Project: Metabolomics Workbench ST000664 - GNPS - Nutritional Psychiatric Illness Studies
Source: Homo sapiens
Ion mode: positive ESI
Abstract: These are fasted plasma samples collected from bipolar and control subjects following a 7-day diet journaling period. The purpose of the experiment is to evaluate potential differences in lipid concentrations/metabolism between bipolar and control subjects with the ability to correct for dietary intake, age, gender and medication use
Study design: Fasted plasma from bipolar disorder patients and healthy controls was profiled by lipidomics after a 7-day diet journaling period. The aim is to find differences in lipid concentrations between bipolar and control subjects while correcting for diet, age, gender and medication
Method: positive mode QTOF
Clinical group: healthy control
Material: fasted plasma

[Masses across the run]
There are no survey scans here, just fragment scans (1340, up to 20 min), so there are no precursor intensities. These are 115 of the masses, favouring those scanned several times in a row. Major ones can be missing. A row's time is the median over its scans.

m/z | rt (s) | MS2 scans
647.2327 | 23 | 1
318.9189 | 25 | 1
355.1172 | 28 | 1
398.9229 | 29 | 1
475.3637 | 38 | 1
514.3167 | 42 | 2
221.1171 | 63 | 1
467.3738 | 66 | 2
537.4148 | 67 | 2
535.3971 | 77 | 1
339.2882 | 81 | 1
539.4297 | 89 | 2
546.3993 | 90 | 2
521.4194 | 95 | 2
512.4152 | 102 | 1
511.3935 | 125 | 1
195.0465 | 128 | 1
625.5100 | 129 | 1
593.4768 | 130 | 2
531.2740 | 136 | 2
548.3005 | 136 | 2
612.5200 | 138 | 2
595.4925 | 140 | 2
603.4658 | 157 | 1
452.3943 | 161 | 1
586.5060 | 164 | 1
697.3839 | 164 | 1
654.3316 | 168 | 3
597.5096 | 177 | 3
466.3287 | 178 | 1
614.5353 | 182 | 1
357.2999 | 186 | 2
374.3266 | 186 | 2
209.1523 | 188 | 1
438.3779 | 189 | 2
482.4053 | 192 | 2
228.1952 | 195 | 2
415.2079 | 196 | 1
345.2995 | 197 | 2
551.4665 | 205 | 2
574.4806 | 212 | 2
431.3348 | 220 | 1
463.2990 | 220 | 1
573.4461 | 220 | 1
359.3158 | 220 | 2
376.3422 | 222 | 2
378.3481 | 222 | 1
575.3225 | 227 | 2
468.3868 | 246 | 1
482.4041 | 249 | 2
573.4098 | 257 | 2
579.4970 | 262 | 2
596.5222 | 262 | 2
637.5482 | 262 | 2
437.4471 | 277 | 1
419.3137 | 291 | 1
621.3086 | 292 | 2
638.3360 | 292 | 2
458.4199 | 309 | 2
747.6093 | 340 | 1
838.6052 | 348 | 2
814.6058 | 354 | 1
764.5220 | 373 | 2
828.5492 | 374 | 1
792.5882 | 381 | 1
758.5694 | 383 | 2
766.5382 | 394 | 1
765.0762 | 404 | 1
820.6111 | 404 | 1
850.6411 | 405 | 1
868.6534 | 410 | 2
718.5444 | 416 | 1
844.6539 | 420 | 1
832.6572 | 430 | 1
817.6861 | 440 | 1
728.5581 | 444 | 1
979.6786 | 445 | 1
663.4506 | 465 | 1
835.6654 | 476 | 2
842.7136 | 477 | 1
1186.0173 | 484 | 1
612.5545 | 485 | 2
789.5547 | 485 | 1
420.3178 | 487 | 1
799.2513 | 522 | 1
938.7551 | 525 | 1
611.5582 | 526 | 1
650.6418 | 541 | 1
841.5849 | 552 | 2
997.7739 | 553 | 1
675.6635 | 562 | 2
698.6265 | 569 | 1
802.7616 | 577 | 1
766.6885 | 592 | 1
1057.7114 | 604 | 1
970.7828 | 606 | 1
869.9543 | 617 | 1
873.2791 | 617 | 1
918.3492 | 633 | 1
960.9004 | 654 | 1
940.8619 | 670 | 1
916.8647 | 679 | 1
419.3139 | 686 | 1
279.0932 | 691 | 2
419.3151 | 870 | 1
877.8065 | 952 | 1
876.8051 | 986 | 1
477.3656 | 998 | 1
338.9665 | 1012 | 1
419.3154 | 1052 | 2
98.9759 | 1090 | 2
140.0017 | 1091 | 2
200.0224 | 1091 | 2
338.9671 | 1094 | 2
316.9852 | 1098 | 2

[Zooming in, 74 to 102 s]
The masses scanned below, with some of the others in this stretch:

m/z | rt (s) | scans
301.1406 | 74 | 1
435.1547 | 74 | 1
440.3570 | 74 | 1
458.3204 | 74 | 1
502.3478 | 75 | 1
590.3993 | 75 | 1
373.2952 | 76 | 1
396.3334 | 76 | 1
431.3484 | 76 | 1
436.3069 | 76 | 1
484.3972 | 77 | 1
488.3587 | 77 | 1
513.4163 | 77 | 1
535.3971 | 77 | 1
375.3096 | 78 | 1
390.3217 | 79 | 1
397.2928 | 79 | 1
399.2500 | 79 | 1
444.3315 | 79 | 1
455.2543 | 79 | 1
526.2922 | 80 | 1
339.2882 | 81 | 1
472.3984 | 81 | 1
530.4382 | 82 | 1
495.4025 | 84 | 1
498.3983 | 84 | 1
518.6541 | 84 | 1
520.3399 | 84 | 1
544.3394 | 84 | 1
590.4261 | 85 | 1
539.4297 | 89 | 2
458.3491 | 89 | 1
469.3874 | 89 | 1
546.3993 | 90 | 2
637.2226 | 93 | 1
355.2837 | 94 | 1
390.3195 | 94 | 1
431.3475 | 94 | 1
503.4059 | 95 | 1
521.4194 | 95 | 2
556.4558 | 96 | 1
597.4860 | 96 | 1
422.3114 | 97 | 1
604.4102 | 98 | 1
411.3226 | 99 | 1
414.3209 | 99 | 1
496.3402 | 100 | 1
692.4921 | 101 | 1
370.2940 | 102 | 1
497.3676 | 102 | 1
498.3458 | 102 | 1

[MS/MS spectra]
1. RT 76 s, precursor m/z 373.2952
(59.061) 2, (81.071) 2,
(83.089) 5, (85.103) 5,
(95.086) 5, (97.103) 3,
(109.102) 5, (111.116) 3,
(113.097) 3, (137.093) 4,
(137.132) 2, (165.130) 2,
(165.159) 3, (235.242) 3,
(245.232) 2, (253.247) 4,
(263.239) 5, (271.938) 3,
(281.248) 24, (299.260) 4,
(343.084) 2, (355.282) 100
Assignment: Composition C21H41O5+; not identified further.
Peaks:
  355.282: C21H39O4+ loss of H2O
  299.260: C18H35O3+ loss of C3H6O2
  281.248: C18H33O2+ loss of C3H8O3
  263.239: C18H31O+
  109.102: C8H13+
  95.086: C7H11+

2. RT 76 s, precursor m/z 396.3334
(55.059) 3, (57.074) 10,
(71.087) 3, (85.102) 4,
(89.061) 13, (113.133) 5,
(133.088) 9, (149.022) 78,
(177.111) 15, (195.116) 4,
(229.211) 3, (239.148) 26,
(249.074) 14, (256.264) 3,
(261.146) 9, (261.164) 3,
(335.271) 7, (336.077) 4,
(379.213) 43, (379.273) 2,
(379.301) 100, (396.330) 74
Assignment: Fragments with one fitting formula: 113.133 C8H17+, 89.061 C4H9O2+.

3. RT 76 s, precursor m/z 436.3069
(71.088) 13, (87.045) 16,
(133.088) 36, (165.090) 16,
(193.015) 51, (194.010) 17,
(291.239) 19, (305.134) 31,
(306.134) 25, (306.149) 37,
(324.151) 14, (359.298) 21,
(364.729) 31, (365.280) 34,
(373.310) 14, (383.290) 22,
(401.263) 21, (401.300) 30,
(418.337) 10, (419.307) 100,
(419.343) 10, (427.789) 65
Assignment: Fragments with one fitting formula: 87.045 C4H7O2+.

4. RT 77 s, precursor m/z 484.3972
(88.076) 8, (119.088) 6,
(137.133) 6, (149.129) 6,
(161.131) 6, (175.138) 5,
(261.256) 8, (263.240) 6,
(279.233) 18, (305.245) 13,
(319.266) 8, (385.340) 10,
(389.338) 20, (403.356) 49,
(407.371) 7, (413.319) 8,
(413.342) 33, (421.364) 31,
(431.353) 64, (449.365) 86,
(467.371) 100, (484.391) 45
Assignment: Ion formula probably C28H54NO5+.
Peaks:
  467.371: C28H51O5+ loss of NH3
  449.365: C28H49O4+ loss of H2O + NH3
  431.353: C28H47O3+ loss of 2 H2O + NH3
  413.342: C28H45O2+
  403.356: C27H47O2+
  279.233: C18H31O2+
  261.256: C19H33+
  137.133: C10H17+

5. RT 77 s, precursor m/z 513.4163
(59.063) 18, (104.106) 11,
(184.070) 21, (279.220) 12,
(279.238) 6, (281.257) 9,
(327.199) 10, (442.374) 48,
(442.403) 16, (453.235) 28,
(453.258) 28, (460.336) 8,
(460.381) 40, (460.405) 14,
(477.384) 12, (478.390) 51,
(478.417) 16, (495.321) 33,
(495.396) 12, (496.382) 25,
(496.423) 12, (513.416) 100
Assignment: Fragments with one fitting formula: 104.106 C5H14NO+.

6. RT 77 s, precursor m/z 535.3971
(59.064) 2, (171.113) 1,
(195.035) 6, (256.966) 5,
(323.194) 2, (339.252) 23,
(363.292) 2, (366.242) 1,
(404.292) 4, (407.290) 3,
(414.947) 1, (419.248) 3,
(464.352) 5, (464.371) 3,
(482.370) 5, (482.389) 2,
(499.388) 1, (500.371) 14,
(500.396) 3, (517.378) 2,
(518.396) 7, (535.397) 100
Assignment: Composition C30H56NaO6+; not identified further. Another ion of the same compound would help confirm this.

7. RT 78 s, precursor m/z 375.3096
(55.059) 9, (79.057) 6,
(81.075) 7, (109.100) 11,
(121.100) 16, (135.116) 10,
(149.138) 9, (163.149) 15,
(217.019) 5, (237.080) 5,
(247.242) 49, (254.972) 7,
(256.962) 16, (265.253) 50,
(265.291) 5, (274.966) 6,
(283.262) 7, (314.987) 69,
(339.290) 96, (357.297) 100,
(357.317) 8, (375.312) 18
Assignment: Composition C21H43O5+; not identified further. Another ion of the same compound would help confirm this.
Peaks:
  375.312: C21H43O5+ (precursor)
  339.290: C21H39O3+ loss of 2 H2O
  283.262: C18H35O2+ loss of C3H8O3
  265.291: C19H37+
  265.253: C18H33O+
  247.242: C18H31+
  163.149: C12H19+
  121.100: C9H13+
  109.100: C8H13+

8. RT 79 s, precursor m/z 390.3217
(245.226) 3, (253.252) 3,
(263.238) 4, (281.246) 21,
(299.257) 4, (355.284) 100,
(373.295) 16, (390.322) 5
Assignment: C21H44NO5+; most likely C21H40O5 as [M+NH4]+. No structure assigned.
Peaks:
  390.322: C21H44NO5+ (precursor)
  373.295: C21H41O5+ loss of NH3
  355.284: C21H39O4+ loss of H2O + NH3
  281.246: C18H33O2+

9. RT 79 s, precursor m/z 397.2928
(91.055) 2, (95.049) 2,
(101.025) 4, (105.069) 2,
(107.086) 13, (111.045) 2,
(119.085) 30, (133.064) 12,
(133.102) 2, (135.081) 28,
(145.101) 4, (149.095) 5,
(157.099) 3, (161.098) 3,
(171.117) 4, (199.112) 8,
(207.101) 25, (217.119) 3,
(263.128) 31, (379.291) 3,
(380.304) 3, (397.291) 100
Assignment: Ion formula probably C21H42NaO5+. Another ion of the same compound would help confirm this.
Peaks:
  397.291: C21H42NaO5+ (precursor)
  171.117: C13H15+
  149.095: C10H13O+
  145.101: C11H13+
  135.081: C9H11O+
  133.102: C10H13+
  133.064: C9H9O+
  119.085: C9H11+
  111.045: C6H7O2+
  107.086: C8H11+
  105.069: C8H9+
  101.025: C4H5O3+
  95.049: C6H7O+
  91.055: C7H7+

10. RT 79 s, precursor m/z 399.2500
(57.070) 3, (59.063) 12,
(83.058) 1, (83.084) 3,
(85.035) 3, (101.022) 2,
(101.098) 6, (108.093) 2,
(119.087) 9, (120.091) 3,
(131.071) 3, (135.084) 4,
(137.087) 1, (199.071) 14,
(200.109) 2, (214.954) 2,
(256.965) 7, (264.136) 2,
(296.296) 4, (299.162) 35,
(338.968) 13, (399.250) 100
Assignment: Tentatively Tri(butoxyethyl)phosphate, CCCCOCCOP(=O)(OCCOCCCC)OCCOCCCC (C18H39O7P, [M+H]+).

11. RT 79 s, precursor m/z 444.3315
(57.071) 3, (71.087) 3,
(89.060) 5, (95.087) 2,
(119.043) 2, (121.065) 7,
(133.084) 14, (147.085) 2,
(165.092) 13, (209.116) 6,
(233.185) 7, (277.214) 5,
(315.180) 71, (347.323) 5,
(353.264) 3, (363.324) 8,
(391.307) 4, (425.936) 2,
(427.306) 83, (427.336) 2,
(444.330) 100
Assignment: [M+NH4]+ of C24H42O6, probably CC(C)(C)CC(C)(C)c1ccc(OCCOCCOCCOCCOCCO)cc1.
Peaks:
  444.330: C24H46NO6+ (precursor)
  427.306: C24H43O6+ loss of NH3
  391.307: C21H43O6+ loss of C3H3N
  315.180: C16H27O6+
  209.116: C12H17O3+
  165.092: C10H13O2+
  121.065: C8H9O+
Structure candidates for C24H42O6 [M+NH4]+, most likely first:
  CC(C)(C)CC(C)(C)c1ccc(OCCOCCOCCOCCOCCO)cc1: 76%
  none of these: 24%

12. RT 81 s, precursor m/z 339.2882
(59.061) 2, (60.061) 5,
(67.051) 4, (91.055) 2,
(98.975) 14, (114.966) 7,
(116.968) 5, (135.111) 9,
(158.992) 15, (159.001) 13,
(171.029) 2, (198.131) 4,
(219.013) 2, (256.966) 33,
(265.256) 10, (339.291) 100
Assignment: Ion formula probably C21H39O3+. Another ion of the same compound would help confirm this.

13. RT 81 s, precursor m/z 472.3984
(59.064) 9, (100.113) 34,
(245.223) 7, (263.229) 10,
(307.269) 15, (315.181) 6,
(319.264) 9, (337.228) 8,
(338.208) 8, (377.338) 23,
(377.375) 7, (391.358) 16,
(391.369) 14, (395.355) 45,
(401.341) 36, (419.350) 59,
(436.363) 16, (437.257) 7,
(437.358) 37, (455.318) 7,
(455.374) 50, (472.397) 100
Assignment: Ion formula probably C27H54NO5+. This scan alone may not settle the call.
Peaks:
  472.397: C27H54NO5+ (precursor)
  455.374: C27H51O5+ loss of NH3
  419.350: C27H47O3+ loss of 2 H2O + NH3
  401.341: C27H45O2+
  395.355: C25H47O3+ loss of C2H7NO2
  391.358: C26H47O2+
  377.375: C26H49O+ loss of CH5NO4
  100.113: C6H14N+

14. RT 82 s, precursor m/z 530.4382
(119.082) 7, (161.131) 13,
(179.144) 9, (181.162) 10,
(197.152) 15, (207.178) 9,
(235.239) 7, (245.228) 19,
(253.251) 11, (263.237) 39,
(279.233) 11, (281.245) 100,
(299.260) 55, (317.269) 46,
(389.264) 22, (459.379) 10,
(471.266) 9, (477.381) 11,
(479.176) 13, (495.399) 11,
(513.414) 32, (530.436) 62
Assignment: Losses from the precursor: NH3 to 513.414.

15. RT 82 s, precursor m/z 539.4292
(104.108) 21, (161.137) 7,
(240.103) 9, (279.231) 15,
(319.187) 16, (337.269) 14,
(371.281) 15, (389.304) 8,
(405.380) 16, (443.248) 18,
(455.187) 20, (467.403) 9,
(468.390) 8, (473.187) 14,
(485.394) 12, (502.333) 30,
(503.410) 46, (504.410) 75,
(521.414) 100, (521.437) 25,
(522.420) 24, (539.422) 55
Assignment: Ion formula probably C32H59O6+. This scan alone may not settle the call.

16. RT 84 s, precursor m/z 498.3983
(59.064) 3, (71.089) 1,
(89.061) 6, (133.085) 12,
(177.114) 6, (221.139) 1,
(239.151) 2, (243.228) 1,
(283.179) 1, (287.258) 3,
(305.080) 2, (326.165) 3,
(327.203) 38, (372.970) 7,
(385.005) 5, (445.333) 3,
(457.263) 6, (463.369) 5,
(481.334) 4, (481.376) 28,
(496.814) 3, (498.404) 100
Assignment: [M+NH4]+ of C25H52O8; a weak lead is CCCCCCCCCCCOCCOCCOCCOCCOCCOCCOCCO or something close to it. This scan alone may not settle the call.
Peaks:
  498.404: C25H56NO8+ (precursor)
  481.376: C25H53O8+ loss of NH3
  327.203: C14H31O8+
  177.114: C11H15NO+•
  133.085: C6H13O3+

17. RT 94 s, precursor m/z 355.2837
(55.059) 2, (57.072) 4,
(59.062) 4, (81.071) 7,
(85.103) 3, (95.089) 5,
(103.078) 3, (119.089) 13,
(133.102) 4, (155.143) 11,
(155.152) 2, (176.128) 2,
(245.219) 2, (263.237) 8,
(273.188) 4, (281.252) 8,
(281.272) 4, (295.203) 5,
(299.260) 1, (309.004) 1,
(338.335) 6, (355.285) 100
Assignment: Ion formula probably C21H39O4+.

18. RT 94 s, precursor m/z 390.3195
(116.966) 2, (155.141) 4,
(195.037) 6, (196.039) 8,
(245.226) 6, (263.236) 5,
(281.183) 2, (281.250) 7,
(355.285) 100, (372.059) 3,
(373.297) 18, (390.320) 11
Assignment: C21H44NO5+; most likely C21H40O5 as [M+NH4]+. No structure assigned.
Peaks:
  390.320: C21H44NO5+ (precursor)
  373.297: C21H41O5+ loss of NH3
  355.285: C21H39O4+ loss of H2O + NH3
  263.236: C18H31O+
  245.226: C18H29+

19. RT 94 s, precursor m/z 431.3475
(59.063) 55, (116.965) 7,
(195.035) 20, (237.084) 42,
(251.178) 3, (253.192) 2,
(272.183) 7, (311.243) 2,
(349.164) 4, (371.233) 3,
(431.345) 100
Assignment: Composition C23H47N2O5+; not identified further. Another ion of the same compound would help confirm this. Some main peaks are unassigned, so the spectrum may be mixed.

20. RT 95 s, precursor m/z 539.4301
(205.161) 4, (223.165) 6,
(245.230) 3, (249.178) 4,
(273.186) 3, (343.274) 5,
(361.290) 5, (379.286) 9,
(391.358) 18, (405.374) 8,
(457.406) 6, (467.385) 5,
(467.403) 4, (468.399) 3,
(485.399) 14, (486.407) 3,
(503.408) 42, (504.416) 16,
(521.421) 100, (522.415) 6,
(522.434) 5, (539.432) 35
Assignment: C32H59O6+; most likely C32H58O6 as [M+H]+. No structure assigned.
Peaks:
  539.432: C32H59O6+ (precursor)
  521.421: C32H57O5+ loss of H2O
  504.416: C32H56O4+•
  503.408: C32H55O4+ loss of 2 H2O
  485.399: C32H53O3+ loss of 3 H2O
  467.385: C32H51O2+
  457.406: C31H53O2+
  405.374: C27H49O2+
  391.358: C26H47O2+
  379.286: C23H39O4+
Structure candidates for C32H58O6 [M+H]+, most likely first:
  13,20-dioxodotriacontanedioic acid, O=C(O)CCCCCCCCCCCC(=O)CCCCCCC(=O)CCCCCCCCCCCC(=O)O: 11%
  none of these: 89%

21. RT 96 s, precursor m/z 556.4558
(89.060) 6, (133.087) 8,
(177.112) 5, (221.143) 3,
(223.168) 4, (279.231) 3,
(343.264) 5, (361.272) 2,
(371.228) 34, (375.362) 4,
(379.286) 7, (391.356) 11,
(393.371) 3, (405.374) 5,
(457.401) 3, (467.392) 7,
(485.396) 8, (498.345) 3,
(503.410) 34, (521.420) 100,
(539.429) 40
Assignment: Ion formula probably C32H62NO6+. Another ion of the same compound would help confirm this.
Peaks:
  539.429: C32H59O6+ loss of NH3
  521.420: C32H57O5+ loss of H2O + NH3
  503.410: C32H55O4+ loss of 2 H2O + NH3
  485.396: C32H53O3+
  467.392: C32H51O2+
  405.374: C27H49O2+
  391.356: C26H47O2+
  375.362: C26H47O+
  223.168: C14H23O2+

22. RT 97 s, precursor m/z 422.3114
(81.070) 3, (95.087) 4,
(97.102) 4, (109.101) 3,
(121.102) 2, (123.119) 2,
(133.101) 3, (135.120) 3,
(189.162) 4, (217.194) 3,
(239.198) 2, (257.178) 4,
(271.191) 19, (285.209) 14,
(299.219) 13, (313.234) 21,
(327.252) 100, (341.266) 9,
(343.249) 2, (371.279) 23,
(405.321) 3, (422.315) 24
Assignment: No confident match or formula.

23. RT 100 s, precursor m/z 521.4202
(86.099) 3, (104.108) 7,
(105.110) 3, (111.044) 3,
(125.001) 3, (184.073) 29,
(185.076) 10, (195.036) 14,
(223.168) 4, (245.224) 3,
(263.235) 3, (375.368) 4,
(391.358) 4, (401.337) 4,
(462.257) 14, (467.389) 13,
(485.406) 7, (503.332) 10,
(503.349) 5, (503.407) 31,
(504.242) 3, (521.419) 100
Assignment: Losses from the precursor: 3 H2O to 467.389. Fragments with one fitting formula: 104.108 C5H14NO+.

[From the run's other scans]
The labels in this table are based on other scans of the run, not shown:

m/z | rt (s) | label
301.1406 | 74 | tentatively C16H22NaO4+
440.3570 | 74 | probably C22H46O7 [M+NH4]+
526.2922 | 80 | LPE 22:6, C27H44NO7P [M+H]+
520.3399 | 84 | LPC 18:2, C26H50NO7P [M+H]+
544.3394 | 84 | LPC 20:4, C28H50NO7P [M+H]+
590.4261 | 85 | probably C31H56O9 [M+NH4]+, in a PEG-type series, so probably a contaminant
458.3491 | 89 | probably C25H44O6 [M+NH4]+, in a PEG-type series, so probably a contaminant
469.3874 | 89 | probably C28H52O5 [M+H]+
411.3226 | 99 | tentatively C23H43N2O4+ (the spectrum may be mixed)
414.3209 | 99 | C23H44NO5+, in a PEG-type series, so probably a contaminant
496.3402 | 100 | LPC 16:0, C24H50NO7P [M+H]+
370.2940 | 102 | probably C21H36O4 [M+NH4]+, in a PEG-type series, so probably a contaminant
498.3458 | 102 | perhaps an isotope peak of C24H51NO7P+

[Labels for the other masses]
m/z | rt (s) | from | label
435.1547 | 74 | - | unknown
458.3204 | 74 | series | likely a PEG-type polymer or detergent, one of a series with steps of C2H4O
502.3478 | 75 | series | likely a PEG-type polymer or detergent, one of a series with steps of C2H4O
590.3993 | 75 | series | likely a PEG-type polymer or detergent, one of a series with steps of C2H4O
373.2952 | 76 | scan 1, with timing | probably [M+H]+ of the molecule that gives 390.3217 (C21H40O5)
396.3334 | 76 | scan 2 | unknown
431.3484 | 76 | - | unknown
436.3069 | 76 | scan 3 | unknown
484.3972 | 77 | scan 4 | tentatively C28H54NO5+
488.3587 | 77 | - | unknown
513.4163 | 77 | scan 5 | unknown
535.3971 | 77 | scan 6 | probably C30H56NaO6+
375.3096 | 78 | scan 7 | probably C21H43O5+
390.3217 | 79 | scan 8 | probably C21H40O5 [M+NH4]+
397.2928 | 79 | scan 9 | tentatively C21H42NaO5+
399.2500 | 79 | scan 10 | tentatively Tri(butoxyethyl)phosphate, C18H39O7P [M+H]+, usually a lab contaminant
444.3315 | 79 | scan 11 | likely CC(C)(C)CC(C)(C)c1ccc(OCCOCCOCCOCCOCCO)cc1, C24H42O6 [M+NH4]+, usually a lab contaminant
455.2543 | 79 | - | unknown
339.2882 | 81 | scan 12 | tentatively C21H39O3+
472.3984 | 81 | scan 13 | tentatively C27H54NO5+
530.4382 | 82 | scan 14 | unknown
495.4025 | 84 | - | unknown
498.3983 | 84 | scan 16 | tentatively CCCCCCCCCCCOCCOCCOCCOCCOCCOCCOCCO or an isomer, C25H52O8 [M+NH4]+, usually a lab contaminant
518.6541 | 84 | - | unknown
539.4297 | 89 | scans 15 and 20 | probably C32H58O6 [M+H]+
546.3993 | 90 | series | likely a PEG-type polymer or detergent, one of a series with steps of C2H4O
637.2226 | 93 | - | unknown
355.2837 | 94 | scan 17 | tentatively C21H39O4+
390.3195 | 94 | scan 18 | probably C21H40O5 [M+NH4]+
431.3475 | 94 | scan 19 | probably C23H47N2O5+ (the spectrum may be mixed)
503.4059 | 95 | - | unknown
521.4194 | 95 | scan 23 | unknown
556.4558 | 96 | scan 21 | tentatively C32H62NO6+
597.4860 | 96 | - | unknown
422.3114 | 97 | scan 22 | unknown
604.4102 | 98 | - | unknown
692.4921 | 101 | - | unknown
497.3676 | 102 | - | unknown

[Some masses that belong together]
- At 79 s, 2 masses probably come from one molecule, C21H40O5: 390.3217 [M+NH4]+ and 373.2952 [M+H]+.